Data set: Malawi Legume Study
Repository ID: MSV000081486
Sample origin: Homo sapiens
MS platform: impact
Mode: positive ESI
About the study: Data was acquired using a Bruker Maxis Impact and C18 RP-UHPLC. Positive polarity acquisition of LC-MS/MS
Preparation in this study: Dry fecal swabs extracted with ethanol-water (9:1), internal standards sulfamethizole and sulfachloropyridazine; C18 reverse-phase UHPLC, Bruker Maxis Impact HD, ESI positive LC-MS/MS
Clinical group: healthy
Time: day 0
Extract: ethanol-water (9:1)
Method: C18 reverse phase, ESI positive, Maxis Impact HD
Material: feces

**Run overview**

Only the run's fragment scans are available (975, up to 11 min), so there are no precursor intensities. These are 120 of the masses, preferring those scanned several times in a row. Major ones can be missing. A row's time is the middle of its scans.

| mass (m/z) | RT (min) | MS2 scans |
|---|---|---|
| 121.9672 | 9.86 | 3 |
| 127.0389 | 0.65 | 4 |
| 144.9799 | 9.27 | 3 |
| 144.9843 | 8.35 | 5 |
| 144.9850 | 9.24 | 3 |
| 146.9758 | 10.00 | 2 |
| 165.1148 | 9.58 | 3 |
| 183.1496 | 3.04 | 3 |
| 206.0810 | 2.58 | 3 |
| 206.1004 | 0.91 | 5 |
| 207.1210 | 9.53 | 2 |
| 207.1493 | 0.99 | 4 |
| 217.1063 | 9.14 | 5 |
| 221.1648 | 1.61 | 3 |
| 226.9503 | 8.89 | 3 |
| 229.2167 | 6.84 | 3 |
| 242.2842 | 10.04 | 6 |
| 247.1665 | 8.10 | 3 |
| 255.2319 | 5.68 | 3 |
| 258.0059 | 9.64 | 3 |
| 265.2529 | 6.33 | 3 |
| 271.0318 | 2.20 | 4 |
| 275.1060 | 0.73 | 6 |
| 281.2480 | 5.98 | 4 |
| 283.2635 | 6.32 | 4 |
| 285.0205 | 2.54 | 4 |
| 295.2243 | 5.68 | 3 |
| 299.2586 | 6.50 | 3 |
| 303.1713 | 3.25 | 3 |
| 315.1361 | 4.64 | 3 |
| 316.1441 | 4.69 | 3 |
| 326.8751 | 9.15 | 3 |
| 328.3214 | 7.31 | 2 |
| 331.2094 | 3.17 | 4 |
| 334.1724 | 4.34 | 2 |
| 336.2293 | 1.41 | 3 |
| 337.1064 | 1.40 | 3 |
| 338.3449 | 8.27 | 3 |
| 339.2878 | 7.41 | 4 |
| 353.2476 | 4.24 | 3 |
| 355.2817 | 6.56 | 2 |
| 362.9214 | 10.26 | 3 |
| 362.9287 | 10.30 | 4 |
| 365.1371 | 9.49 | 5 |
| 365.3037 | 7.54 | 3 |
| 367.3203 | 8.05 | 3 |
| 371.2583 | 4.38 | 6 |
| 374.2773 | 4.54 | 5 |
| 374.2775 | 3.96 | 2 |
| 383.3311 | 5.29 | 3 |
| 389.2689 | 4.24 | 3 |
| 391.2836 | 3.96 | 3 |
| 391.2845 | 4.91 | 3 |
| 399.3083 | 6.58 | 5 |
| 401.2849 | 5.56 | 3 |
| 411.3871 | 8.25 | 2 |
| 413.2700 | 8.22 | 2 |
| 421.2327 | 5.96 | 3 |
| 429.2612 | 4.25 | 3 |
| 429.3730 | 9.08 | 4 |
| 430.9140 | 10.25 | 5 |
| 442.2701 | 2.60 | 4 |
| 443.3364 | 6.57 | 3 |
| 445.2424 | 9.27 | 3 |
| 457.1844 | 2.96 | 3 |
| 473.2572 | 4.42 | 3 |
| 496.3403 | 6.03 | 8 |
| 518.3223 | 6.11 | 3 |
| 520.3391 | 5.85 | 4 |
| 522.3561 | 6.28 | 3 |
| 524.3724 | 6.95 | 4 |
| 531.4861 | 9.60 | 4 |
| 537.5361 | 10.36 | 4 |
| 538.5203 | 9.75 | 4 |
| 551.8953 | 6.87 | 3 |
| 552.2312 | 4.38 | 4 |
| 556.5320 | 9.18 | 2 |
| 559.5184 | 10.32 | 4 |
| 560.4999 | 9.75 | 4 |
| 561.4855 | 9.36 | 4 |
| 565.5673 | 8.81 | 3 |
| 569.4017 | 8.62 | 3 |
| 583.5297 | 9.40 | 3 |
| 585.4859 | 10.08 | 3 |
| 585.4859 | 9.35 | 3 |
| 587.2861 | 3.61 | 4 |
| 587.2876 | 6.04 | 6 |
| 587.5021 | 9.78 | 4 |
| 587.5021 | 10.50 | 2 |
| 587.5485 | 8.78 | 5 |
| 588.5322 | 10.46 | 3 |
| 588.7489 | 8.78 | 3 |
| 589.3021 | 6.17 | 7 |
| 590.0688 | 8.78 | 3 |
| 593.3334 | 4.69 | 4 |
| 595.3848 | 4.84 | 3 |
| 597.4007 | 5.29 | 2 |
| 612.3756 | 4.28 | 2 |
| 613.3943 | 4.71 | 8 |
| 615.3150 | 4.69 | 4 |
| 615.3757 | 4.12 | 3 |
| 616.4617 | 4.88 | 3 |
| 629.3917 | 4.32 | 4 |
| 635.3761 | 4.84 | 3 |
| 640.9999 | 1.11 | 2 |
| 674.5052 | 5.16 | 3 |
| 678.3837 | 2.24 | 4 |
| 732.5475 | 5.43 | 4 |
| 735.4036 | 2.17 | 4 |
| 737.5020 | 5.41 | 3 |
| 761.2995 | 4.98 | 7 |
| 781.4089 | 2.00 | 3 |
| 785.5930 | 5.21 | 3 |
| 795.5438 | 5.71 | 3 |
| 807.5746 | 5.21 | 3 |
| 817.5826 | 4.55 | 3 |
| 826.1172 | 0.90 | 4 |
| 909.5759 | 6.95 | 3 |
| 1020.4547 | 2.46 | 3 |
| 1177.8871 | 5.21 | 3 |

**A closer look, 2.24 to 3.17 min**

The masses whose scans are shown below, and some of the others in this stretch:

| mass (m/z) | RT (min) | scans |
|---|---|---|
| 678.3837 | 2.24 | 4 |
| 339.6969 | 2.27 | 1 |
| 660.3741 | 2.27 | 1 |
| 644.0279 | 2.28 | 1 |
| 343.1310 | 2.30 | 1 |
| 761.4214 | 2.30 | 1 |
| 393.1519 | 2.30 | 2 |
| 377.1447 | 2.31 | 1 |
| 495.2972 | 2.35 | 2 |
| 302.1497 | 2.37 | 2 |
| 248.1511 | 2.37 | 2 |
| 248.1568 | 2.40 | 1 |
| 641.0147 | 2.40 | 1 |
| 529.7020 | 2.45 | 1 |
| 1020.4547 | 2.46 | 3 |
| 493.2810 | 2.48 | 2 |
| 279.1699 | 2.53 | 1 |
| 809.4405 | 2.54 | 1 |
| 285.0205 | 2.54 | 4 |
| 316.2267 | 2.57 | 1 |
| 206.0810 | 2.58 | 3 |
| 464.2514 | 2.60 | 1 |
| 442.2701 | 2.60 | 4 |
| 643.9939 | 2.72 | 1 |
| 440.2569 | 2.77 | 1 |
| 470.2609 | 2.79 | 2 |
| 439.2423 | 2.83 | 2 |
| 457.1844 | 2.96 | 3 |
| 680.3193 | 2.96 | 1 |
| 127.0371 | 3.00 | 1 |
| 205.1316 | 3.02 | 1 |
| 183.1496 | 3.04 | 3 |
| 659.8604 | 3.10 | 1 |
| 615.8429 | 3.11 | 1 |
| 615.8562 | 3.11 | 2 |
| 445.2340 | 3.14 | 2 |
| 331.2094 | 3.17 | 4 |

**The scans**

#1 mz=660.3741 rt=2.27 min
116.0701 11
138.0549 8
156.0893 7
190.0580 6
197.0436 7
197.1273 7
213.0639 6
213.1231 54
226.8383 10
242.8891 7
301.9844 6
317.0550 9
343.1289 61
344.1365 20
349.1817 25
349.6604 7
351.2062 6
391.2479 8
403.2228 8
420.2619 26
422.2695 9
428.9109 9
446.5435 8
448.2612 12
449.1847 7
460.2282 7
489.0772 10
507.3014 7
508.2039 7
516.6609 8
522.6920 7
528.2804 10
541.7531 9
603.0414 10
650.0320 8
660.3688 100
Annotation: By mass alone: 138.0549 C7H8NO2+, 116.0701 C5H10NO2+.

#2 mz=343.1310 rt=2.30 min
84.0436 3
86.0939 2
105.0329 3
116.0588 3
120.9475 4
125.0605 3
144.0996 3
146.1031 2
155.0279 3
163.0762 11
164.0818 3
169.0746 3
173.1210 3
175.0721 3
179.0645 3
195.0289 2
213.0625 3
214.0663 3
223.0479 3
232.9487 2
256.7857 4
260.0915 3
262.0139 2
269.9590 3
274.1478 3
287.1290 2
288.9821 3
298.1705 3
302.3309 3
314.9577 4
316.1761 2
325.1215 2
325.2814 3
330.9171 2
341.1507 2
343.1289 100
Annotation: Losses from the precursor: H2O to 325.1215. By mass alone: 84.0436 C4H6NO+. Often a marker: 84.0436 (glutamate or glutamine fragment); isomers are possible.

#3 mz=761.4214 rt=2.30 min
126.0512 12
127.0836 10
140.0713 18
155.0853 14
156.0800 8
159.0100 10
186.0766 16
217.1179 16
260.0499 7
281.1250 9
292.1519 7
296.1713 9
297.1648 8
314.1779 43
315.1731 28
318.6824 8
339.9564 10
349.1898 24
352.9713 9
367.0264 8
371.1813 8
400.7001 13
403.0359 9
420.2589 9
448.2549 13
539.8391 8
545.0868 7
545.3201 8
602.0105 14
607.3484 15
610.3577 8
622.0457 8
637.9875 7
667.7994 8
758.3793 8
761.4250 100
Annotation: By mass alone: 156.0800 C11H10N+, 155.0853 C12H11+.

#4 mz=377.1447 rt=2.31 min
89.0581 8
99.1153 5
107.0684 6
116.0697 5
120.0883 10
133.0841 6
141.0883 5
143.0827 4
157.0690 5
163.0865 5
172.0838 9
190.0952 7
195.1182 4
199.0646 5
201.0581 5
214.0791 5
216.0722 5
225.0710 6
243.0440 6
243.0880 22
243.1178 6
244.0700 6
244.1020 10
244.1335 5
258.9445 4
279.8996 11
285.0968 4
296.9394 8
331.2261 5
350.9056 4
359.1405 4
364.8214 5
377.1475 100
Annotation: [M+H]+ of C17H20N4O6; best candidate, uncertain: Riboflavin, Cc1cc2nc3c(=O)[nH]c(=O)nc-3n(CC(O)C(O)C(O)CO)c2cc1C.

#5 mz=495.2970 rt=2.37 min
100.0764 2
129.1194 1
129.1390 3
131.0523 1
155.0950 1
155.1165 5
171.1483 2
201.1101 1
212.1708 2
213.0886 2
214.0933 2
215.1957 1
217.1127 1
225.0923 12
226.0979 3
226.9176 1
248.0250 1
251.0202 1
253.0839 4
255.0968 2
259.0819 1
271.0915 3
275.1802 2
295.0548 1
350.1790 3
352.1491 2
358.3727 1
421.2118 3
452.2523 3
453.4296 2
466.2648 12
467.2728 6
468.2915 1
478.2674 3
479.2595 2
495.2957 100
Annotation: Best ion formula, uncertain: C28H39N4O4+. This scan alone may not settle the call.

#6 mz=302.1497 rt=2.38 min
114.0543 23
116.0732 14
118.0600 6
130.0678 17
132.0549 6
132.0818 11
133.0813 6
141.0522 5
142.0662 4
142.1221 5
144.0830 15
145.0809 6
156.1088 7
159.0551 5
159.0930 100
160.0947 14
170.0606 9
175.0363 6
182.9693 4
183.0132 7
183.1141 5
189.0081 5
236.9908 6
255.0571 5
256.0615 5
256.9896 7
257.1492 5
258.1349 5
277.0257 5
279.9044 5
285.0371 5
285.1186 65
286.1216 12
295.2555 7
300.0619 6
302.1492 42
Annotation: Ion formula C16H20N3O3+; adduct and structure open. This scan alone may not settle the call.

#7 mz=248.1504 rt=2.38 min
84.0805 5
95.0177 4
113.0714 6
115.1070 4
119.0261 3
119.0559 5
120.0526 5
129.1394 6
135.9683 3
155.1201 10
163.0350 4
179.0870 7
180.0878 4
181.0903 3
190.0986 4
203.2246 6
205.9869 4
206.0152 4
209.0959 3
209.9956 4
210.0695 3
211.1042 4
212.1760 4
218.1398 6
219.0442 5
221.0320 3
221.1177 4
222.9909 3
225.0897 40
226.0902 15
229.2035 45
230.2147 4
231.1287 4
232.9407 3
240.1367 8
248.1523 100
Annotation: Losses from the precursor: CH2O to 218.1398. By mass alone: 113.0714 C5H9N2O+, 84.0805 C5H10N+.

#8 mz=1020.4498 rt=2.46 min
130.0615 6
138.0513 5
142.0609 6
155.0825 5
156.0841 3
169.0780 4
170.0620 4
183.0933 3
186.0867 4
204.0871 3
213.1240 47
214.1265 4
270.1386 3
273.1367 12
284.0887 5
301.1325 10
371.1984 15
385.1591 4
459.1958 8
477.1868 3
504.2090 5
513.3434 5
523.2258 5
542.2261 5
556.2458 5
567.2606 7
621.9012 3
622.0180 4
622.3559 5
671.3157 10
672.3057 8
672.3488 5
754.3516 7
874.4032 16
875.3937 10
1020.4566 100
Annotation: By mass alone: 142.0609 C5H8N3O2+.

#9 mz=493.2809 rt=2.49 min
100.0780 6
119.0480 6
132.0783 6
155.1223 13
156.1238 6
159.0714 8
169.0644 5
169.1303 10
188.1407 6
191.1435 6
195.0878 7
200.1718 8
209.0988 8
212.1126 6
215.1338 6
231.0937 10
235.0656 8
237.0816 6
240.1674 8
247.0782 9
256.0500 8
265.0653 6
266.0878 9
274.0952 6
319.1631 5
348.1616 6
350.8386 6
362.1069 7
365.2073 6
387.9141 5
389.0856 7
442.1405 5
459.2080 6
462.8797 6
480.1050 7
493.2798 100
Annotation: Ion formula C28H37N4O4+; adduct and structure open. This scan alone may not settle the call.

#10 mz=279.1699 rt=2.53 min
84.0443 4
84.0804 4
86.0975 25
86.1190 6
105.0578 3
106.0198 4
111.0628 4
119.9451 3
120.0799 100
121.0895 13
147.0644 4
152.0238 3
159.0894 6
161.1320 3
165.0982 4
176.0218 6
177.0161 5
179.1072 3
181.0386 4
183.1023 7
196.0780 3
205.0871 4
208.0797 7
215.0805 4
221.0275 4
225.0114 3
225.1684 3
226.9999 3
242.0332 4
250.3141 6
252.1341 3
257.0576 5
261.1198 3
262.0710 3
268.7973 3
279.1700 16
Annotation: Tentatively H-Phe-Leu-OH, CC(C)CC(NC(=O)C(N)Cc1ccccc1)C(=O)O or a related isomer (C15H22N2O3, [M+H]+). (p = 0.61). Class: Carboxylic acids and derivatives.
Fragment ions: 84.0443 C4H6NO+ | 84.0804 C5H10N+ | 120.0799 C8H10N+ | 121.0895 C8H11N+• | 183.1023 C10H15O3+ (loss of C5H8N2) | 279.1700 precursor
Chance of each structure for C15H22N2O3 [M+H]+: H-Phe-Leu-OH, CC(C)CC(NC(=O)C(N)Cc1ccccc1)C(=O)O 4% | H-Leu-Phe-OH, CC(C)CC(N)C(=O)NC(Cc1ccccc1)C(=O)O 4% | Phenylalanylisoleucine, CCC(C)C(NC(=O)C(N)Cc1ccccc1)C(=O)O 3% | something else 89%

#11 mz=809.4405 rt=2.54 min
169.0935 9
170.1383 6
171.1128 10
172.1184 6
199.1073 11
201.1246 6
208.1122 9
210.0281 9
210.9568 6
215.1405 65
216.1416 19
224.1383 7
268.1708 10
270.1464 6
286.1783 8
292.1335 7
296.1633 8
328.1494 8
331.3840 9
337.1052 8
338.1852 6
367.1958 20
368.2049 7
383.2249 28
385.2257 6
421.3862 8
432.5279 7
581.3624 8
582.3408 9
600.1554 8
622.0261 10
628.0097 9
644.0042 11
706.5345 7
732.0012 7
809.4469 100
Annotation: By mass alone: 172.1184 C6H14N5O+, 171.1128 C8H15N2O2+.

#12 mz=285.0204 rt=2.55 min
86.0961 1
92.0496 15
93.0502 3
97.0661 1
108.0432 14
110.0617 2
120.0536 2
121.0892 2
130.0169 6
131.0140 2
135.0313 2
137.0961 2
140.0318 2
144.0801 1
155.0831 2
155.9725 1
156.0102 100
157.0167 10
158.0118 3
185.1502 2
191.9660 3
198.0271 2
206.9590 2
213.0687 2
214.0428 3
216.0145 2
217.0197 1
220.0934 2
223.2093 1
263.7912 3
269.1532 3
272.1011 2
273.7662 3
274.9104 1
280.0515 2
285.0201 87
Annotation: [M+H]+ of C10H9ClN4O2S, probably Sulfachloropyridazine, Nc1ccc(S(=O)(=O)Nc2ccc(Cl)nn2)cc1. (p = 0.88). Class: Benzene and substituted derivatives.
Fragment ions: 92.0496 C6H6N+ (*c1ccc(N)cc1) | 108.0432 C4H4N4+• | 130.0169 C4H5ClN3+ (*Nc1ccc(Cl)nn1) | 156.0102 C4H4N4OS+• | 157.0167 C6H6ClN2O+ | 285.0201 precursor
Chance of each structure for C10H9ClN4O2S [M+H]+: Sulfachloropyridazine, Nc1ccc(S(=O)(=O)Nc2ccc(Cl)nn2)cc1 88% | Sulfaclozine, Nc1ccc(S(=O)(=O)Nc2cncc(Cl)n2)cc1 4% | something else 8%

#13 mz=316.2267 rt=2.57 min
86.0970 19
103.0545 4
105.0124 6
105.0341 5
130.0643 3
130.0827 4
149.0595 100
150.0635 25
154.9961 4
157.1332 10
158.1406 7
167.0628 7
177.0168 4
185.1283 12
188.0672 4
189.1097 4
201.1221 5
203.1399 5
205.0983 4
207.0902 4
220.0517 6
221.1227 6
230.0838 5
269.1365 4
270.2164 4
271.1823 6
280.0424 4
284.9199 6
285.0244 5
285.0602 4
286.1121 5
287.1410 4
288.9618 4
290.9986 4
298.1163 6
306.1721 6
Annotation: Ion C20H30NO2+, likely [M+H]+ of C20H29NO2; structure open. (p = 0.85).
Fragment ions: 86.0970 C5H12N+ | 105.0341 C7H5O+ | 149.0595 C9H9O2+
Chance of each structure for C20H29NO2 [M+H]+: Bremazocine, CCC12CCN(CC3(O)CC3)C(Cc3ccc(O)cc31)C2(C)C 42% | something else 58%

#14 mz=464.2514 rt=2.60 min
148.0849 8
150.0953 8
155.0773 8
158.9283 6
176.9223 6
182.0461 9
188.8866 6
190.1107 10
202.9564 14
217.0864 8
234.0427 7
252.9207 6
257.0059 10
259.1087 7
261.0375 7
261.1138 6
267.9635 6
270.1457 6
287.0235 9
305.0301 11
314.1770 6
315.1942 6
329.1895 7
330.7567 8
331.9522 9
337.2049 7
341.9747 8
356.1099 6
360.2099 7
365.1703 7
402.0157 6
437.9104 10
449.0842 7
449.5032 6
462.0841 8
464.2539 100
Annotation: Ion formula C25H35N3NaO4+; adduct and structure open. Another ion of the same compound would help confirm this.

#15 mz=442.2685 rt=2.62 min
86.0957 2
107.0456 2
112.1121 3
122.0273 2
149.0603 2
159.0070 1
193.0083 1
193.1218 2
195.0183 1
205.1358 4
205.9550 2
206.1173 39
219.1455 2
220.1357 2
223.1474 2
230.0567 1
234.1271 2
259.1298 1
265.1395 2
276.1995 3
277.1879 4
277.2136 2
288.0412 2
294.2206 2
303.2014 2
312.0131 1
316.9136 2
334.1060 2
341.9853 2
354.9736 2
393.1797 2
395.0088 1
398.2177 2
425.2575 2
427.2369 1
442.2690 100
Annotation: Best ion formula, uncertain: C25H36N3O4+. This scan alone may not settle the call. (p = 0.79).
Fragment ions: 107.0456 C2H7N2O3+ | 112.1121 C7H14N+ | 149.0603 C9H9O2+ | 193.1218 C12H17O2+ | 206.1173 C12H16NO2+ | 223.1474 C17H19+ | 294.2206 C21H28N+ | 442.2690 precursor

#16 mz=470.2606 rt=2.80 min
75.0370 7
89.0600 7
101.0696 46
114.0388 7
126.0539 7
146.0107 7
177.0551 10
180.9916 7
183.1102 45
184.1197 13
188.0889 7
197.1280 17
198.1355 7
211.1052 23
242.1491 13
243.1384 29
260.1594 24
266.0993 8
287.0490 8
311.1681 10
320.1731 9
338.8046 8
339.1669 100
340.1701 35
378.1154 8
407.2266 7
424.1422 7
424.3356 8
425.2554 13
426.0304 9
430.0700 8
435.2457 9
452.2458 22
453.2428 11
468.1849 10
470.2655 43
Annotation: Best ion formula, uncertain: C21H36N5O7+. (p = 0.55).
Fragment ions: 89.0600 C4H9O2+ | 177.0551 C10H9O3+ | 184.1197 C7H14N5O+ | 197.1280 C10H17N2O2+ | 198.1355 C8H16N5O+ | 242.1491 C11H20N3O3+ | 243.1384 C16H19O2+ | 260.1594 C11H22N3O4+ | 266.0993 C8H16N3O7+ | 339.1669 C15H23N4O5+ | 470.2655 precursor

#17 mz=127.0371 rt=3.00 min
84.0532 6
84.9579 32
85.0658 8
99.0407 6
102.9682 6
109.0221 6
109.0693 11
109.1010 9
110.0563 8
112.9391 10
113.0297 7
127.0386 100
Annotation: Likely inorganic or metal-containing ion. This scan alone may not settle the call. (p = 0.73)

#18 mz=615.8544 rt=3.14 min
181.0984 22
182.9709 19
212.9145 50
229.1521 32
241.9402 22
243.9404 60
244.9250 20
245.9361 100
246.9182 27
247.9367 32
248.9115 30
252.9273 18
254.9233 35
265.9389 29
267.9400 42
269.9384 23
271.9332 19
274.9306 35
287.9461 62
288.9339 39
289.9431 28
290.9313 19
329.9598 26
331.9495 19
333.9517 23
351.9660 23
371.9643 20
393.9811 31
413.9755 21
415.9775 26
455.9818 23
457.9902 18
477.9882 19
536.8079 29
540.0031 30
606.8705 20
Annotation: Likely inorganic or metal-containing ion. (p = 0.65)

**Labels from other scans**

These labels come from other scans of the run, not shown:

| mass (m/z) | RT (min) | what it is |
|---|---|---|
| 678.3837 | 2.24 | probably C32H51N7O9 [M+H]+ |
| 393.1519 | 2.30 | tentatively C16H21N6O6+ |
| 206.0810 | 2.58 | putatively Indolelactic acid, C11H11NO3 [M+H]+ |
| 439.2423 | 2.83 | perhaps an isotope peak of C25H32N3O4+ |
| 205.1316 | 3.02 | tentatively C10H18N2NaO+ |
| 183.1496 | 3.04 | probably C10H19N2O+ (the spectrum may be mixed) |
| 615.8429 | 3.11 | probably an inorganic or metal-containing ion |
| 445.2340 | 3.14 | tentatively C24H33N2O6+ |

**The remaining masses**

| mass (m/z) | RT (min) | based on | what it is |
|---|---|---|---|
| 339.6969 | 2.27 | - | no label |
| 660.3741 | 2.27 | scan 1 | no label |
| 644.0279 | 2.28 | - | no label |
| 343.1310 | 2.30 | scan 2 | no label |
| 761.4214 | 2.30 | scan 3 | no label |
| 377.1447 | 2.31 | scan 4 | tentatively Riboflavin, C17H20N4O6 [M+H]+ |
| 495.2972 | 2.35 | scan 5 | tentatively C28H39N4O4+ |
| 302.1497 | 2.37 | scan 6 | probably C16H20N3O3+ |
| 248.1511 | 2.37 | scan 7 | no label |
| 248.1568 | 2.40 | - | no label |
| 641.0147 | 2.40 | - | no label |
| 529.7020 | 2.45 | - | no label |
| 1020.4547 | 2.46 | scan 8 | no label |
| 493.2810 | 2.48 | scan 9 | probably C28H37N4O4+ |
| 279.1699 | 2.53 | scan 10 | tentatively H-Phe-Leu-OH or an isomer, C15H22N2O3 [M+H]+ |
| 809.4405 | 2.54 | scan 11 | no label |
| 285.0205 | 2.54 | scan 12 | likely Sulfachloropyridazine, C10H9ClN4O2S [M+H]+, often an added standard |
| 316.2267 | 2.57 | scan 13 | probably C20H29NO2 [M+H]+ |
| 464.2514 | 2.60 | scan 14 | probably C25H35N3NaO4+ |
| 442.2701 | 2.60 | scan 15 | tentatively C25H36N3O4+ |
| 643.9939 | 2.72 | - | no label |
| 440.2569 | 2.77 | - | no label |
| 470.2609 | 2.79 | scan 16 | tentatively C21H36N5O7+ |
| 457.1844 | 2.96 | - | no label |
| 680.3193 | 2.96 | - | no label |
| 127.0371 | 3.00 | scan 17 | probably an inorganic or metal-containing ion |
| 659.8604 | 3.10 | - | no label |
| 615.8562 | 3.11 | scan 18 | probably an inorganic or metal-containing ion |
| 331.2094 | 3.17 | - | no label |